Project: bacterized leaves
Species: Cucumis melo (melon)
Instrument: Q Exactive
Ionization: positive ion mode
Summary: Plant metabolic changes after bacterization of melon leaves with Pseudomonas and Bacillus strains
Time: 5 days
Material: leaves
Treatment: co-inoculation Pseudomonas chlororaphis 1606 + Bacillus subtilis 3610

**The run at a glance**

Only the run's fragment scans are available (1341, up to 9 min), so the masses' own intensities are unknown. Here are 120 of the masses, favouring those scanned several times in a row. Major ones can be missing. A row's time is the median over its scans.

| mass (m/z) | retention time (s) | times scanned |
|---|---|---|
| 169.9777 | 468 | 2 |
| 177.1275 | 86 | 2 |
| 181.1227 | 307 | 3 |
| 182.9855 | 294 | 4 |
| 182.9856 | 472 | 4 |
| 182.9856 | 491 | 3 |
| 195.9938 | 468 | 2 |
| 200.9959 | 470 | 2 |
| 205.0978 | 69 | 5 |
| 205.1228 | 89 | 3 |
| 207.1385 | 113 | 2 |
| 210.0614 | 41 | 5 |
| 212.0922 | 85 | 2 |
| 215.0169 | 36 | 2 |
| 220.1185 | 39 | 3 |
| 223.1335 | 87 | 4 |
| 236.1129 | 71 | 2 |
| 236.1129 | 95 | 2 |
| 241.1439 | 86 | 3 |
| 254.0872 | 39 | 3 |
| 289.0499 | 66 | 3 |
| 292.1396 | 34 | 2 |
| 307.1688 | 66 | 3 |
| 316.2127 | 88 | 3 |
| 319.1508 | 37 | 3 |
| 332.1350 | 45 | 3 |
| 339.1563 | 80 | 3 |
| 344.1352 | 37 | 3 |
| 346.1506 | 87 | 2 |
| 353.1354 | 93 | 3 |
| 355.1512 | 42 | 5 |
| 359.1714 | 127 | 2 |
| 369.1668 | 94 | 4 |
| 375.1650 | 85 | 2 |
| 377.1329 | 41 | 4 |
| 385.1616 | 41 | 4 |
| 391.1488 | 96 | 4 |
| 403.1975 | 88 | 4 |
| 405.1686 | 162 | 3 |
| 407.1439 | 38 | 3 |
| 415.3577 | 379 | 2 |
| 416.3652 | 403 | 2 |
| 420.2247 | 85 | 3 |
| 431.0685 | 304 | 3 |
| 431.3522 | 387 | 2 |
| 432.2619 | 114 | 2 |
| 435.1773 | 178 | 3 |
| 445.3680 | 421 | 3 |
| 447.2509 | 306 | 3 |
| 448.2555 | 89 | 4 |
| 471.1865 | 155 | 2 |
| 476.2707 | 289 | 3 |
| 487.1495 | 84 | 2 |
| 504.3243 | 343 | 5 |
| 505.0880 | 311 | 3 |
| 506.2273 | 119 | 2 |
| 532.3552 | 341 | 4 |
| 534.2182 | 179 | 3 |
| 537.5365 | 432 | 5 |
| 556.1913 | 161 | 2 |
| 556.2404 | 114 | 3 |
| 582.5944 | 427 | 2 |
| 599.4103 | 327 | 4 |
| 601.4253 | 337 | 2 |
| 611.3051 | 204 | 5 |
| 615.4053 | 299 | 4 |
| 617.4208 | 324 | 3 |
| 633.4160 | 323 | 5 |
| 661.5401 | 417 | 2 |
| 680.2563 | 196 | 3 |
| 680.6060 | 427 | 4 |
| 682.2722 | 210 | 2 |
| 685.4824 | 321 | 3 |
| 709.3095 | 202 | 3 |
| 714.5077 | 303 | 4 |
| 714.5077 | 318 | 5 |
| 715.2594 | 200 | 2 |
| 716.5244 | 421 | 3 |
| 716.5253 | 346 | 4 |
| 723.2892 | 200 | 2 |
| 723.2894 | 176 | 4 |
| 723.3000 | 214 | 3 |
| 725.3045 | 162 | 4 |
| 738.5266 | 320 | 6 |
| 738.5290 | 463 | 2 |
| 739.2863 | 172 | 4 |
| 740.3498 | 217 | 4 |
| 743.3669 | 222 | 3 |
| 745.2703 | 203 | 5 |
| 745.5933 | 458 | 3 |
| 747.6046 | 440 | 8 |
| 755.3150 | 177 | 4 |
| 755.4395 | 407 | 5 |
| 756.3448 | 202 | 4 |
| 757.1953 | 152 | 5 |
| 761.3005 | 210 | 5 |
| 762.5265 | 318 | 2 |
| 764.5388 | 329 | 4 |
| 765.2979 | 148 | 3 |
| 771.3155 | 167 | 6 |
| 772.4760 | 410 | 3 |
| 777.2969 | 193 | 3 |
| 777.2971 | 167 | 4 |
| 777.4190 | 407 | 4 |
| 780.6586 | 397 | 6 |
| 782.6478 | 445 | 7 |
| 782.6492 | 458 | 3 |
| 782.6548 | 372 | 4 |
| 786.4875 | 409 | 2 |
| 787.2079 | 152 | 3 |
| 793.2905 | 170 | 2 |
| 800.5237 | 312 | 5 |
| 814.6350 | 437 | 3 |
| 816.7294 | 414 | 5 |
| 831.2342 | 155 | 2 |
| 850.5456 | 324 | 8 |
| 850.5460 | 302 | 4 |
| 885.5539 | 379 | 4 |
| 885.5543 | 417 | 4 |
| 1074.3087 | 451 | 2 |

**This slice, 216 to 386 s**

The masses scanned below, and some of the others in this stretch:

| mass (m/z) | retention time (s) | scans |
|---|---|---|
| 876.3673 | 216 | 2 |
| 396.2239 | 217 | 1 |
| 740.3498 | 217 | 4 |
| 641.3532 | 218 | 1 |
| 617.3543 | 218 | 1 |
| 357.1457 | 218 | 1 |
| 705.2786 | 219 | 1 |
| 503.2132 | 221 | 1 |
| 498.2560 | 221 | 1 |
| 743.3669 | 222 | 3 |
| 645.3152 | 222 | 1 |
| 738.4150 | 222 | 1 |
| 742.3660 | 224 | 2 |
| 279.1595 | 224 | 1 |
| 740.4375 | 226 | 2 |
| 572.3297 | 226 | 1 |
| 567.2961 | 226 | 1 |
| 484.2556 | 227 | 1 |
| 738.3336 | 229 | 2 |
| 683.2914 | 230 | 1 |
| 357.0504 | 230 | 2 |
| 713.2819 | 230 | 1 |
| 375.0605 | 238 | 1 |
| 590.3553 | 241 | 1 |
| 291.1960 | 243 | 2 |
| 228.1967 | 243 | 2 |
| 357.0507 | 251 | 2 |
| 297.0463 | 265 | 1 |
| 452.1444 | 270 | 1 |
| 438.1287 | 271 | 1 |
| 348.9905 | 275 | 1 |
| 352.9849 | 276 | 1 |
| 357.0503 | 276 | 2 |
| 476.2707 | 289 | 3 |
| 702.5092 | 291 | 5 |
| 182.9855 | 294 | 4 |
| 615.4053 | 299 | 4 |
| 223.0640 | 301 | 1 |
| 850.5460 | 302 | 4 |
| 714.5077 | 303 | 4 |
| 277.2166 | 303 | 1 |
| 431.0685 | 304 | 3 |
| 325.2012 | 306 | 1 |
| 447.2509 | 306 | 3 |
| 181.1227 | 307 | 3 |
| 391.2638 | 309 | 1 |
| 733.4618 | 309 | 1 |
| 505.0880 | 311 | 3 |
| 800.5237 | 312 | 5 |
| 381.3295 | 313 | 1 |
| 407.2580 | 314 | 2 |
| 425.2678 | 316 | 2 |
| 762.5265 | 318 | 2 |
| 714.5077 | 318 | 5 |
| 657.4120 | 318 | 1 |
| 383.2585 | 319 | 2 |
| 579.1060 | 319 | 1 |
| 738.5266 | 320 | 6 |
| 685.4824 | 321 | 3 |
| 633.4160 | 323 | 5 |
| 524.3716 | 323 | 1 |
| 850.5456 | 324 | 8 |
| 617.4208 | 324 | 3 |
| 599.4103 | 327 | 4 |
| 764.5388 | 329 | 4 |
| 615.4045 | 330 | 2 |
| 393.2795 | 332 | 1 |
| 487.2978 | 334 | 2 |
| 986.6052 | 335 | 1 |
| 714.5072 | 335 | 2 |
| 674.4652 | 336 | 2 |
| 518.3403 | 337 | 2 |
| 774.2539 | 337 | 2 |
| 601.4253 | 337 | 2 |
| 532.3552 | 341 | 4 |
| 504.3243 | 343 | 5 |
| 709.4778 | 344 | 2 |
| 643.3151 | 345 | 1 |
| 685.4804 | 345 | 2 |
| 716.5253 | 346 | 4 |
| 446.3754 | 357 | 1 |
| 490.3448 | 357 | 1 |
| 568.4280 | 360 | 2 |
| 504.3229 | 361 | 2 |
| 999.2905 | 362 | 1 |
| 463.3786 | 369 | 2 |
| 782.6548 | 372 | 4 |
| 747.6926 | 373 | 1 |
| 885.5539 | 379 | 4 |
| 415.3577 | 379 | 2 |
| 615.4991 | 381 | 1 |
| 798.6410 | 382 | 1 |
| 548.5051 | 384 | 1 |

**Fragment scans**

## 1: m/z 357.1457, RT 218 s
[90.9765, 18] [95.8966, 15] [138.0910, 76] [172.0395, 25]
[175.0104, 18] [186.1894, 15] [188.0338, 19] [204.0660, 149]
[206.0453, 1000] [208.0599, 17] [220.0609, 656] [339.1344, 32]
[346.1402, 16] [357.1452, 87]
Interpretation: Ion formula C19H21N2O5+; adduct and structure open. Confidence 0.93.
Assigned peaks: 357.1452 precursor; 220.0609 C11H10NO4+; 206.0453 C10H8NO4+; 204.0660 C11H10NO3+; 138.0910 C8H12NO+

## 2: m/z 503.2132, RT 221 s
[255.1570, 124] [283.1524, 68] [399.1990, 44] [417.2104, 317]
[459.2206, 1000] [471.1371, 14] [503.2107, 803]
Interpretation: Ion C21H36NaO12+, likely [M+Na]+ of C21H36O12; structure open. Confidence 0.96.
Assigned peaks: 503.2107 precursor; 459.2206 C20H36NaO10+; 417.2104 C18H34NaO9+; 399.1990 C18H32NaO8+; 283.1524 C13H24NaO5+; 255.1570 C12H24NaO4+

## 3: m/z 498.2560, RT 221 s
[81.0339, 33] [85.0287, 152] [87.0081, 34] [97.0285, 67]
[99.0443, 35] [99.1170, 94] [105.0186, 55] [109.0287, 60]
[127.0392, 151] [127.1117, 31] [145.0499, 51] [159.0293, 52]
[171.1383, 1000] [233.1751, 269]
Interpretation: Appears at about the same time as scan 2, and the two masses fit one molecule, C21H36O12, as [M+Na]+ there and [M+NH4]+ here. The ion is then C21H40NO12+.
Assigned peaks: 233.1751 C12H25O4+; 171.1383 C10H19O2+; 159.0293 C6H7O5+; 145.0499 C6H9O4+; 127.0392 C6H7O3+; 109.0287 C6H5O2+; 105.0186 C3H5O4+; 99.1170 C7H15+; 97.0285 C5H5O2+; 85.0287 C4H5O2+

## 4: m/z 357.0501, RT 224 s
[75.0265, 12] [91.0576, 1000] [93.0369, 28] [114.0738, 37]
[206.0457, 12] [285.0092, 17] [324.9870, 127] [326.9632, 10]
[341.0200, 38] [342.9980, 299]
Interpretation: Tentative formulas, best first: C15H18ClN2O2S2+, score 0.23; C12H13N4O7S+, score 0.21. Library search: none.

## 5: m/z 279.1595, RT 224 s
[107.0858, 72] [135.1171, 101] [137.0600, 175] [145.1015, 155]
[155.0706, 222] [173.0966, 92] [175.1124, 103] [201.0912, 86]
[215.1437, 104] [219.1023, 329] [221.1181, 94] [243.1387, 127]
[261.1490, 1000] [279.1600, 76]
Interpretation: Ion C16H23O4+, likely [M+H]+ of C16H22O4; structure open. Confidence 0.98.
Assigned peaks: 279.1600 precursor; 261.1490 C16H21O3+; 243.1387 C16H19O2+; 221.1181 C13H17O3+; 219.1023 C13H15O3+; 215.1437 C15H19O+; 201.0912 C13H13O2+; 175.1124 C12H15O+; 173.0966 C12H13O+; 155.0706 C8H11O3+; 145.1015 C11H13+; 137.0600 C8H9O2+; 135.1171 C10H15+; 107.0858 C8H11+

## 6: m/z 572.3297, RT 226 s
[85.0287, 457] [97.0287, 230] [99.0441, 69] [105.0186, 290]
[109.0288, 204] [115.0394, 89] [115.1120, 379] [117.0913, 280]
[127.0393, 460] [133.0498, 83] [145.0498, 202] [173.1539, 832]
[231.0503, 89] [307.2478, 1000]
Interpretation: Ion C25H50NO13+, likely [M+NH4]+ of C25H46O13; structure open. Confidence 0.95.
Assigned peaks: 307.2478 C16H35O5+; 231.0503 C9H11O7+; 173.1539 C10H21O2+; 145.0498 C6H9O4+; 133.0498 C5H9O4+; 127.0393 C6H7O3+; 117.0913 C6H13O2+; 115.1120 C7H15O+; 115.0394 C5H7O3+; 109.0288 C6H5O2+; 105.0186 C3H5O4+; 99.0441 C5H7O2+; 97.0287 C5H5O2+; 85.0287 C4H5O2+

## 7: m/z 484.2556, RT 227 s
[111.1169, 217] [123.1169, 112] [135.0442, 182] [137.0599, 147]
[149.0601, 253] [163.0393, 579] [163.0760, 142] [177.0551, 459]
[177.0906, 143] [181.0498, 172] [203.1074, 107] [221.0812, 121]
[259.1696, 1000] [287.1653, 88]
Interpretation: Ion C24H38NO9+, likely [M+NH4]+ of C24H34O9; structure open. Confidence 0.98.
Assigned peaks: 287.1653 C18H23O3+; 259.1696 C17H23O2+; 221.0812 C12H13O4+; 203.1074 C13H15O2+; 181.0498 C9H9O4+; 177.0906 C11H13O2+; 177.0551 C10H9O3+; 163.0760 C10H11O2+; 163.0393 C9H7O3+; 149.0601 C9H9O2+; 137.0599 C8H9O2+; 135.0442 C8H7O2+; 123.1169 C9H15+; 111.1169 C8H15+

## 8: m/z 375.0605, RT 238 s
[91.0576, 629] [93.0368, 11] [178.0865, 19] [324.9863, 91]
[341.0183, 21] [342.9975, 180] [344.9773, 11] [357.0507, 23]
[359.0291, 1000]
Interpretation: Likely siloxane background ion. Confidence 0.95.

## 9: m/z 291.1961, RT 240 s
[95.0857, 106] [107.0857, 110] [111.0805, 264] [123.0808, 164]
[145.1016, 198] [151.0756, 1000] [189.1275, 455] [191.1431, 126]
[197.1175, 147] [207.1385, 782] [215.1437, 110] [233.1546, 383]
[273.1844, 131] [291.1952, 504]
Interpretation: Ion formula C18H27O3+; adduct and structure open. Confidence 0.99.
Assigned peaks: 291.1952 precursor; 273.1844 C18H25O2+; 233.1546 C15H21O2+; 215.1437 C15H19O+; 207.1385 C13H19O2+; 197.1175 C11H17O3+; 191.1431 C13H19O+; 189.1275 C13H17O+; 151.0756 C9H11O2+; 145.1016 C11H13+; 123.0808 C8H11O+; 111.0805 C7H11O+; 107.0857 C8H11+; 95.0857 C7H11+

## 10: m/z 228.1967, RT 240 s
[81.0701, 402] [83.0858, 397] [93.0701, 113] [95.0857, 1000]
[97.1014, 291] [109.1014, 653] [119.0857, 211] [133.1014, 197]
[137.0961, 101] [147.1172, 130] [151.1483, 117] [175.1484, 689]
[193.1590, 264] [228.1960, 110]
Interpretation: Ion formula C13H26NO2+; adduct and structure open. Confidence 1.00. Likely class: Fatty Acyls.
Assigned peaks: 228.1960 precursor; 193.1590 C13H21O+; 175.1484 C13H19+; 151.1483 C11H19+; 147.1172 C11H15+; 133.1014 C10H13+; 119.0857 C9H11+; 109.1014 C8H13+; 97.1014 C7H13+; 95.0857 C7H11+; 93.0701 C7H9+; 83.0858 C6H11+; 81.0701 C6H9+

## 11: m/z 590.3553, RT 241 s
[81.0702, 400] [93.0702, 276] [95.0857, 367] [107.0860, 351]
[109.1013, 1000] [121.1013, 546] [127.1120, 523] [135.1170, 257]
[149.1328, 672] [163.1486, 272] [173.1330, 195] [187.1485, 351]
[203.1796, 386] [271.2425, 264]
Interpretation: Level 3: related to the [M+NH4]+ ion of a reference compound, C=C1C(OC2OC(CO)C(O)C(O)C2O)CC2C(C)(C)C(O)CCC2(C)C1CCC(C)=CCOC(=O)CC(=O)O, with +H2 (+2.0157 Da). (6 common, 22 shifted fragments) So [M+NH4]+ of C29H48O11. The link is tentative.
Assigned peaks: 271.2425 C20H31+; 203.1796 C15H23+; 187.1485 C14H19+; 173.1330 C13H17+; 163.1486 C12H19+; 149.1328 C11H17+; 135.1170 C10H15+; 121.1013 C9H13+; 109.1013 C8H13+; 107.0860 C8H11+; 95.0857 C7H11+; 93.0702 C7H9+; 81.0702 C6H9+

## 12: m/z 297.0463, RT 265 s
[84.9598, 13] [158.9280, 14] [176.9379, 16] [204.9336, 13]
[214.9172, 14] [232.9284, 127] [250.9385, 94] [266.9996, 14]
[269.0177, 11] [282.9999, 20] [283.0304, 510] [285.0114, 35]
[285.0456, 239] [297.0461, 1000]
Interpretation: Tentative formulas, best first: C13H14ClN2O2S+, score 0.23; C9H13O11+, score 0.23. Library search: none.

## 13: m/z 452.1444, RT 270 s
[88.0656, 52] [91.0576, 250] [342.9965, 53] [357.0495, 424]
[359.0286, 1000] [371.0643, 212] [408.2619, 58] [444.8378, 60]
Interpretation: Likely siloxane background ion. Confidence 0.95.

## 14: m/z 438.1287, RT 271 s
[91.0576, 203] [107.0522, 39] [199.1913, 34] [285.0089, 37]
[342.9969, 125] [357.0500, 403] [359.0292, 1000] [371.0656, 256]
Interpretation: Likely siloxane background ion. Confidence 0.95.

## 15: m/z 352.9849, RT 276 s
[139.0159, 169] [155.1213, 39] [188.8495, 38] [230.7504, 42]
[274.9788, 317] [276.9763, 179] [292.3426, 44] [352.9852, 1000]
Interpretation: Likely inorganic or metal-containing ion. Confidence 0.80.

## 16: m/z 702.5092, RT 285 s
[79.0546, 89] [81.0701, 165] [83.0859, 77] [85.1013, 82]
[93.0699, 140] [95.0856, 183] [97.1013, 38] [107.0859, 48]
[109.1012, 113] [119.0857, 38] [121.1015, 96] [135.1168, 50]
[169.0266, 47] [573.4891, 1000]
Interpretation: Ion formula C38H73NO8P+; adduct and structure open. Confidence 0.99. Likely class: Glycerophospholipids.
Assigned peaks: 573.4891 C37H65O4+; 169.0266 C4H10O5P+; 135.1168 C10H15+; 121.1015 C9H13+; 109.1012 C8H13+; 107.0859 C8H11+; 95.0856 C7H11+; 93.0699 C7H9+; 85.1013 C6H13+; 83.0859 C6H11+; 81.0701 C6H9+; 79.0546 C6H7+

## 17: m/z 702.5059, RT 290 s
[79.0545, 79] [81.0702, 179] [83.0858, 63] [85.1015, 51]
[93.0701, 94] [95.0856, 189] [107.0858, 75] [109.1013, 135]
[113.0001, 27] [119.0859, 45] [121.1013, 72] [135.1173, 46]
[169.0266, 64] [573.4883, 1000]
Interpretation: Ion formula C38H73NO8P+; adduct and structure open. Confidence 0.99. Likely class: Glycerophospholipids.
Assigned peaks: 573.4883 C37H65O4+; 169.0266 C4H10O5P+; 135.1173 C10H15+; 121.1013 C9H13+; 119.0859 C9H11+; 109.1013 C8H13+; 107.0858 C8H11+; 95.0856 C7H11+; 93.0701 C7H9+; 85.1015 C6H13+; 83.0858 C6H11+; 81.0702 C6H9+; 79.0545 C6H7+

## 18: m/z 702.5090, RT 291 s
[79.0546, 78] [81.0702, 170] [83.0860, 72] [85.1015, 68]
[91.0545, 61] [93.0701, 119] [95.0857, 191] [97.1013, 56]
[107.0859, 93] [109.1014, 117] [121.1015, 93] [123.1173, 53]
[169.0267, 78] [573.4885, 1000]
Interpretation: Ion formula C38H73NO8P+; adduct and structure open. Confidence 0.99. Likely class: Glycerophospholipids.
Assigned peaks: 573.4885 C37H65O4+; 169.0267 C4H10O5P+; 123.1173 C9H15+; 121.1015 C9H13+; 109.1014 C8H13+; 107.0859 C8H11+; 97.1013 C7H13+; 95.0857 C7H11+; 93.0701 C7H9+; 91.0545 C7H7+; 85.1015 C6H13+; 83.0860 C6H11+; 81.0702 C6H9+; 79.0546 C6H7+

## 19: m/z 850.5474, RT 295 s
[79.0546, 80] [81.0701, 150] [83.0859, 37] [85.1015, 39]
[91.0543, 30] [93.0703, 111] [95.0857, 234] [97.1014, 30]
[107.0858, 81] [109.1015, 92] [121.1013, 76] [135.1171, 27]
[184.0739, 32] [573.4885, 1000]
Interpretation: phosphatidylinositol; PI 34:3; C43H77O13P; [M+NH4]+.
Assigned peaks: 573.4885 C37H65O4+; 121.1013 C9H13+; 109.1015 C8H13+; 107.0858 C8H11+; 95.0857 C7H11+; 93.0703 C7H9+; 81.0701 C6H9+; 79.0546 C6H7+

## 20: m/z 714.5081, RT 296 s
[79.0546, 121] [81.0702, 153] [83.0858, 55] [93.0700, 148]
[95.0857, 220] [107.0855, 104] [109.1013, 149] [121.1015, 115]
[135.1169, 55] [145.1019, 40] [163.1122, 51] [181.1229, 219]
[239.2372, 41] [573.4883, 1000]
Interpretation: [M+H]+ of PE 34:3, C39H72NO8P (rule-based lipid annotation).
Assigned peaks: 573.4883 C37H65O4+; 239.2372 C16H31O+; 181.1229 C11H17O2+; 163.1122 C11H15O+; 135.1169 C10H15+; 121.1015 C9H13+; 109.1013 C8H13+; 107.0855 C8H11+; 95.0857 C7H11+; 93.0700 C7H9+; 83.0858 C6H11+; 81.0702 C6H9+; 79.0546 C6H7+

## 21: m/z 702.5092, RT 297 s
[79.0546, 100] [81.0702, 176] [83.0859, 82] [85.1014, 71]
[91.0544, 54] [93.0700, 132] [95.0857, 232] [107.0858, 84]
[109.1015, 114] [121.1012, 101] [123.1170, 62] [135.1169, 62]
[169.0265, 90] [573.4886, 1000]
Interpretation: Ion formula C38H73NO8P+; adduct and structure open. Confidence 0.99. Likely class: Glycerophospholipids.
Assigned peaks: 573.4886 C37H65O4+; 169.0265 C4H10O5P+; 135.1169 C10H15+; 123.1170 C9H15+; 121.1012 C9H13+; 109.1015 C8H13+; 107.0858 C8H11+; 95.0857 C7H11+; 93.0700 C7H9+; 91.0544 C7H7+; 85.1014 C6H13+; 83.0859 C6H11+; 81.0702 C6H9+; 79.0546 C6H7+

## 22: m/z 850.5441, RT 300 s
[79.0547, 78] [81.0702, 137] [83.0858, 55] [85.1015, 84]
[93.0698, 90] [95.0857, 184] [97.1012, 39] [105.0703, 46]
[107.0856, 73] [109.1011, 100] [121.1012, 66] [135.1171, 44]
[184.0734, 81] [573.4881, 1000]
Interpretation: [M+NH4]+ of PI 34:3, C43H77O13P (rule-based lipid annotation). Sum composition; the individual chains are not resolved.
Assigned peaks: 573.4881 C37H65O4+; 135.1171 C10H15+; 121.1012 C9H13+; 109.1011 C8H13+; 107.0856 C8H11+; 105.0703 C8H9+; 95.0857 C7H11+; 93.0698 C7H9+; 85.1015 C6H13+; 83.0858 C6H11+; 81.0702 C6H9+; 79.0547 C6H7+

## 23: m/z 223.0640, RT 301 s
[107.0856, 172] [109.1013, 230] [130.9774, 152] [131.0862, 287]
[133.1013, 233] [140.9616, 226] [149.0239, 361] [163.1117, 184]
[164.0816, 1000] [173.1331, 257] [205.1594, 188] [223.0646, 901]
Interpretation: Low-mass fragments fit 131.0862 C10H11+, 107.0856 C8H11+. Formula: undetermined. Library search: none.

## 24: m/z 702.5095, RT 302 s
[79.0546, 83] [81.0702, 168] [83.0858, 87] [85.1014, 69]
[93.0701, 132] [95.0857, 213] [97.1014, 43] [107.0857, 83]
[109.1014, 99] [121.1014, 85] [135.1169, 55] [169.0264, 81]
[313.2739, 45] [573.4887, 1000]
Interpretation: Ion formula C38H73NO8P+; adduct and structure open. Confidence 0.99. Likely class: Glycerophospholipids.
Assigned peaks: 573.4887 C37H65O4+; 313.2739 C19H37O3+; 169.0264 C4H10O5P+; 135.1169 C10H15+; 121.1014 C9H13+; 109.1014 C8H13+; 107.0857 C8H11+; 97.1014 C7H13+; 95.0857 C7H11+; 93.0701 C7H9+; 85.1014 C6H13+; 83.0858 C6H11+; 81.0702 C6H9+; 79.0546 C6H7+

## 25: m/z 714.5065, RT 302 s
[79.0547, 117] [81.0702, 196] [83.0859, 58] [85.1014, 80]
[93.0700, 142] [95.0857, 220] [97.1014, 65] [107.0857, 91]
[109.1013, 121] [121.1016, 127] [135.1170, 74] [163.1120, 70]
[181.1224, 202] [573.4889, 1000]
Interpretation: Fragments are those of a phosphatidylethanolamine. Mass fits PE 34:3, C39H72NO8P, as [M+H]+.
Assigned peaks: 573.4889 C37H65O4+; 181.1224 C11H17O2+; 163.1120 C11H15O+; 135.1170 C10H15+; 121.1016 C9H13+; 109.1013 C8H13+; 107.0857 C8H11+; 97.1014 C7H13+; 95.0857 C7H11+; 93.0700 C7H9+; 85.1014 C6H13+; 83.0859 C6H11+; 81.0702 C6H9+; 79.0547 C6H7+

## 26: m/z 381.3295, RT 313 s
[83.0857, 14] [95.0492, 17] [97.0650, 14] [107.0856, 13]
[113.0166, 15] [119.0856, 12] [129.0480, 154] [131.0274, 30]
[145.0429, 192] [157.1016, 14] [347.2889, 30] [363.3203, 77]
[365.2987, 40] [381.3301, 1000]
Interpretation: Low-mass fragments fit 157.1016 C12H13+, 119.0856 C9H11+, 107.0856 C8H11+, 97.0650 C6H9O+, 95.0492 C6H7O+, 83.0857 C6H11+. Formula: undetermined. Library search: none.

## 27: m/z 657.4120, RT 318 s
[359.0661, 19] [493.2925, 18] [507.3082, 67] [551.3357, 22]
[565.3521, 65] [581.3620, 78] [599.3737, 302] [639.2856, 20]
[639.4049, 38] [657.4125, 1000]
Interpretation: Tentative formulas, best first: C40H58NaO6+, score 0.10. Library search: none.

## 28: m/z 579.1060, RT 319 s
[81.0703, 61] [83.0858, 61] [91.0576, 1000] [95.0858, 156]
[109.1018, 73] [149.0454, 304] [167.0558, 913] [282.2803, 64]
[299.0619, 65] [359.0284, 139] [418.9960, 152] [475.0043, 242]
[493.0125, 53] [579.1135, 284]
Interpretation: Likely siloxane background ion. Confidence 0.95.

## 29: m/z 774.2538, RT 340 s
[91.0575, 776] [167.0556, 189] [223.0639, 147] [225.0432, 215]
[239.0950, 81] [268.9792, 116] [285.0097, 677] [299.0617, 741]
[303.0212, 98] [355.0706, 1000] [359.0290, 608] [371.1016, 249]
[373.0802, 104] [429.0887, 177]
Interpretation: Likely siloxane background ion. Confidence 0.95.

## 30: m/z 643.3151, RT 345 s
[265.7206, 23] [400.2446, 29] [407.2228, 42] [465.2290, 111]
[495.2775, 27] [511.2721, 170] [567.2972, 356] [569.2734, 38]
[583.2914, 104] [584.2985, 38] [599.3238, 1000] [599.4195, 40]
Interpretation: Ion formula probably C36H43N4O7+. Confidence 0.54.
Assigned peaks: 599.3238 C35H43N4O5+; 583.2914 C34H39N4O5+; 567.2972 C34H39N4O4+; 511.2721 C31H35N4O3+

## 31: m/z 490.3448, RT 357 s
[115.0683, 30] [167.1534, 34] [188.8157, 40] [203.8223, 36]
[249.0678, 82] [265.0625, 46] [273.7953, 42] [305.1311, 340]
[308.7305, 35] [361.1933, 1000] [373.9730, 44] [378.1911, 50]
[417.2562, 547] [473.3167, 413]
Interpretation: Ion formula probably C29H49NO3P+. Confidence 0.78. Likely class: Benzene and substituted derivatives.
Assigned peaks: 473.3167 C29H46O3P+; 417.2562 C25H38O3P+; 361.1933 C21H30O3P+; 305.1311 C17H22O3P+; 249.0678 C13H14O3P+

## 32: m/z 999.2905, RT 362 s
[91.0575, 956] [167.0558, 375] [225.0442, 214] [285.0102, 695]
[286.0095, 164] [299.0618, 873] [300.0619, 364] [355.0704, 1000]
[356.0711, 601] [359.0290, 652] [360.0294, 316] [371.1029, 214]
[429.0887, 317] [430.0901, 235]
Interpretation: Likely siloxane background ion. Confidence 0.95.

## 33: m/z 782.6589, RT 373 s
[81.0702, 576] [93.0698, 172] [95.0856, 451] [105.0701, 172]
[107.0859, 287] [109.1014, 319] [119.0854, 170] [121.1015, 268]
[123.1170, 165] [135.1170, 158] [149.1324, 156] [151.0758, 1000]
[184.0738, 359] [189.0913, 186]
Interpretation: Low-mass fragments fit 149.1324 C11H17+, 135.1170 C10H15+, 123.1170 C9H15+, 121.1015 C9H13+, 119.0854 C9H11+, 109.1014 C8H13+, 107.0859 C8H11+, 105.0701 C8H9+, 95.0856 C7H11+, 93.0698 C7H9+, 81.0702 C6H9+. Formula: undetermined. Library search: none.

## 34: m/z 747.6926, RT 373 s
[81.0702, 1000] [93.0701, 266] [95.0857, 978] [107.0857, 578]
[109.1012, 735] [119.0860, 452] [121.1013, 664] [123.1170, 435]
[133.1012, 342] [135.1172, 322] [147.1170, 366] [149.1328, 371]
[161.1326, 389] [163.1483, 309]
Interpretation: Low-mass fragments fit 163.1483 C12H19+, 161.1326 C12H17+, 149.1328 C11H17+, 147.1170 C11H15+, 135.1172 C10H15+, 133.1012 C10H13+, 123.1170 C9H15+, 121.1013 C9H13+, 119.0860 C9H11+, 109.1012 C8H13+, 107.0857 C8H11+, 95.0857 C7H11+, 93.0701 C7H9+, 81.0702 C6H9+. Formula: undetermined. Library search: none.

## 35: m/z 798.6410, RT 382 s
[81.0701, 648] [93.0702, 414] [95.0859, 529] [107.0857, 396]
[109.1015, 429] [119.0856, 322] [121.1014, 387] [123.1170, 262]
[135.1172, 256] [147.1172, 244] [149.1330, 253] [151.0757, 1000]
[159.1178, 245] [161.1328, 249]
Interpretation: Low-mass fragments fit 161.1328 C12H17+, 159.1178 C12H15+, 149.1330 C11H17+, 147.1172 C11H15+, 135.1172 C10H15+, 123.1170 C9H15+, 121.1014 C9H13+, 119.0856 C9H11+, 109.1015 C8H13+, 107.0857 C8H11+, 95.0859 C7H11+, 93.0702 C7H9+, 81.0701 C6H9+. Formula: undetermined. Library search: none.

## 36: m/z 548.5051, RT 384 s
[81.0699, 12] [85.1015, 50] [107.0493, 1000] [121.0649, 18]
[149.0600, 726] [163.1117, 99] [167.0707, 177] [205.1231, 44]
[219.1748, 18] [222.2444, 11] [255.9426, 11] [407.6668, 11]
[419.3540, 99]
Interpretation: [M+NH4]+ of C35H62O3; probably Irganox 1076, CCCCCCCCCCCCCCCCCCOC(=O)CCc1cc(C(C)(C)C)c(O)c(C(C)(C)C)c1 or a near isomer. Confidence 0.82. Likely class: Fatty Acyls.
Assigned peaks: 419.3540 C27H47O3+; 205.1231 C13H17O2+; 167.0707 C9H11O3+; 163.1117 C11H15O+; 149.0600 C9H9O2+; 107.0493 C7H7O+; 85.1015 C6H13+

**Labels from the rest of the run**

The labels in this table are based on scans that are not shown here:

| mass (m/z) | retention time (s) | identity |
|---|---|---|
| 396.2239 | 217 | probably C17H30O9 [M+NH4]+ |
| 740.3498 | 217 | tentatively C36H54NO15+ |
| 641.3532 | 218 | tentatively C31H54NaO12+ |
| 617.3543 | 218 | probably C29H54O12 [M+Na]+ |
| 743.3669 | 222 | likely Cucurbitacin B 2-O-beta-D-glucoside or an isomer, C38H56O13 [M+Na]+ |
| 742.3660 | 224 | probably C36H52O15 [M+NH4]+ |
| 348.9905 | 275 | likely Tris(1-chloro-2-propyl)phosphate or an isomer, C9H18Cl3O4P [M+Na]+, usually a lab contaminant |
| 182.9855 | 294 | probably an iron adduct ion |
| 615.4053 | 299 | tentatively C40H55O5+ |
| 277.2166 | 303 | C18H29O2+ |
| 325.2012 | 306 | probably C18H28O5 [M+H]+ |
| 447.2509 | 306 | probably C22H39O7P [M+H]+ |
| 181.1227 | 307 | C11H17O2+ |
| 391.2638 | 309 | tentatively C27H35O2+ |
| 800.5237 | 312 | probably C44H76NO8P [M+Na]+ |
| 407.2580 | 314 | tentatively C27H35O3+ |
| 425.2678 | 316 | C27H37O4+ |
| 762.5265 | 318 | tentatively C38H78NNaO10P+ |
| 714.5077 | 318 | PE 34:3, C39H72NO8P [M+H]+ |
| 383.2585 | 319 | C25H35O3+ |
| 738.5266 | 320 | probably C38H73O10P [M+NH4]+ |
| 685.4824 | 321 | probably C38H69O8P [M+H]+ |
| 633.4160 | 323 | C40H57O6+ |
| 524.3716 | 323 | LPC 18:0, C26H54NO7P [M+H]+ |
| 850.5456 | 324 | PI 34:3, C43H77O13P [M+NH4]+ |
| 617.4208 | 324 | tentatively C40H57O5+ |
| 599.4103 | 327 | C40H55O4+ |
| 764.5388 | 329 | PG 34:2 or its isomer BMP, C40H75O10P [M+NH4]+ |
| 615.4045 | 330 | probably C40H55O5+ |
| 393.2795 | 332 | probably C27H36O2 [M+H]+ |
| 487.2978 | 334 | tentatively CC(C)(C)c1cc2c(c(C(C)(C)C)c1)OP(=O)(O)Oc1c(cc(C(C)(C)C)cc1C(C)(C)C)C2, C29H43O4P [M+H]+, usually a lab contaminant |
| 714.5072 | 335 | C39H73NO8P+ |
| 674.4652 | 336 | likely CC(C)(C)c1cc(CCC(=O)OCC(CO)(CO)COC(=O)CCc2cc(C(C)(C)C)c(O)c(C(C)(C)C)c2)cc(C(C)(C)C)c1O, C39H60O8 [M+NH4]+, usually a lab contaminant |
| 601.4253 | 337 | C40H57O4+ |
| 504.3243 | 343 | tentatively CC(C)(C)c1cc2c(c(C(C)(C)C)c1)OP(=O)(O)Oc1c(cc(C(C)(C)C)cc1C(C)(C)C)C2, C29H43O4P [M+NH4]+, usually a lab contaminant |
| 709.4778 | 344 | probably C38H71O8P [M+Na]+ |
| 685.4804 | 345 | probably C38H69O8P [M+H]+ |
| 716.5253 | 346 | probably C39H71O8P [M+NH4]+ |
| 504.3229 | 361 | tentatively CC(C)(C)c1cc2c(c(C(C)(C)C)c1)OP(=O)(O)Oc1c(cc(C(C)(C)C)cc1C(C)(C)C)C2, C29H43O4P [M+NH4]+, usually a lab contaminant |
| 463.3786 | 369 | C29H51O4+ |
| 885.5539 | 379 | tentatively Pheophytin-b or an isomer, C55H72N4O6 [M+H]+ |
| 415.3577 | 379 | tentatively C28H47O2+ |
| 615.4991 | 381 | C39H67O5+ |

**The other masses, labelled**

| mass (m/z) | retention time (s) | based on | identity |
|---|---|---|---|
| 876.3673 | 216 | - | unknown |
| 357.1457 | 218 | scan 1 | C19H21N2O5+ |
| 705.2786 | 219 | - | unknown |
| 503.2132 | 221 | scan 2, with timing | probably [M+Na]+ of the molecule that gives 498.2560 (C21H36O12) |
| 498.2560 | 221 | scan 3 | probably C21H36O12 [M+NH4]+ |
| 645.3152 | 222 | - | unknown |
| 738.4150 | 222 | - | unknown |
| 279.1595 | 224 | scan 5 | probably C16H22O4 [M+H]+ |
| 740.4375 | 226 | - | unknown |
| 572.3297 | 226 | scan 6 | probably C25H46O13 [M+NH4]+ |
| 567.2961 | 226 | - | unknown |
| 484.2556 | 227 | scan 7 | probably C24H34O9 [M+NH4]+ |
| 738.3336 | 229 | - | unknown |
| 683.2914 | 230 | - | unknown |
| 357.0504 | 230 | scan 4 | unknown |
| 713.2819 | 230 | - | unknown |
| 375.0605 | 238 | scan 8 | probably a siloxane background ion |
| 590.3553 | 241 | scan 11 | probably C29H48O11 [M+NH4]+ |
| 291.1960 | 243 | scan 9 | C18H27O3+ |
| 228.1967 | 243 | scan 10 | C13H26NO2+ |
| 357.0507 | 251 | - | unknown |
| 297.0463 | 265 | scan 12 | unknown |
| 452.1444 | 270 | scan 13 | probably a siloxane background ion |
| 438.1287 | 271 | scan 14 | probably a siloxane background ion |
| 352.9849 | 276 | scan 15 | probably an inorganic or metal-containing ion |
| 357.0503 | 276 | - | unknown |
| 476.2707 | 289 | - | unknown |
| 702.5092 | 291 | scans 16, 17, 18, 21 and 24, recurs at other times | C38H73NO8P+ (perhaps background, or a peak's tail) |
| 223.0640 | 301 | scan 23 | unknown |
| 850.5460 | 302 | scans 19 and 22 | PI 34:3, C43H77O13P [M+NH4]+ |
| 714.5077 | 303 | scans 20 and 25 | PE 34:3, C39H72NO8P [M+H]+ |
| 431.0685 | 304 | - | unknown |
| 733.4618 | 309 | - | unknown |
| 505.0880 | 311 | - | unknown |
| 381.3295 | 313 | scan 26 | unknown |
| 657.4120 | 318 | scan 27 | unknown |
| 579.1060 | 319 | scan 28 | probably a siloxane background ion |
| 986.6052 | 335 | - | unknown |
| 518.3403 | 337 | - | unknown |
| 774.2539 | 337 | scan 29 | probably a siloxane background ion |
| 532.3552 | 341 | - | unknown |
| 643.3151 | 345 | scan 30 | tentatively C36H43N4O7+ |
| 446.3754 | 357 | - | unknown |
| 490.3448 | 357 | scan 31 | tentatively C29H49NO3P+ |
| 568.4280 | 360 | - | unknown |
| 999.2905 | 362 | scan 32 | probably a siloxane background ion |
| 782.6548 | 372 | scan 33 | unknown |
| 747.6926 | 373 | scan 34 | unknown |
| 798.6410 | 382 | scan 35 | unknown |
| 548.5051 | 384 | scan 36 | likely Irganox 1076 or an isomer, C35H62O3 [M+NH4]+, usually a lab contaminant |

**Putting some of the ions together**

- At 221 s, 2 masses probably come from one molecule, C21H36O12: 498.2560 [M+NH4]+ and 503.2132 [M+Na]+.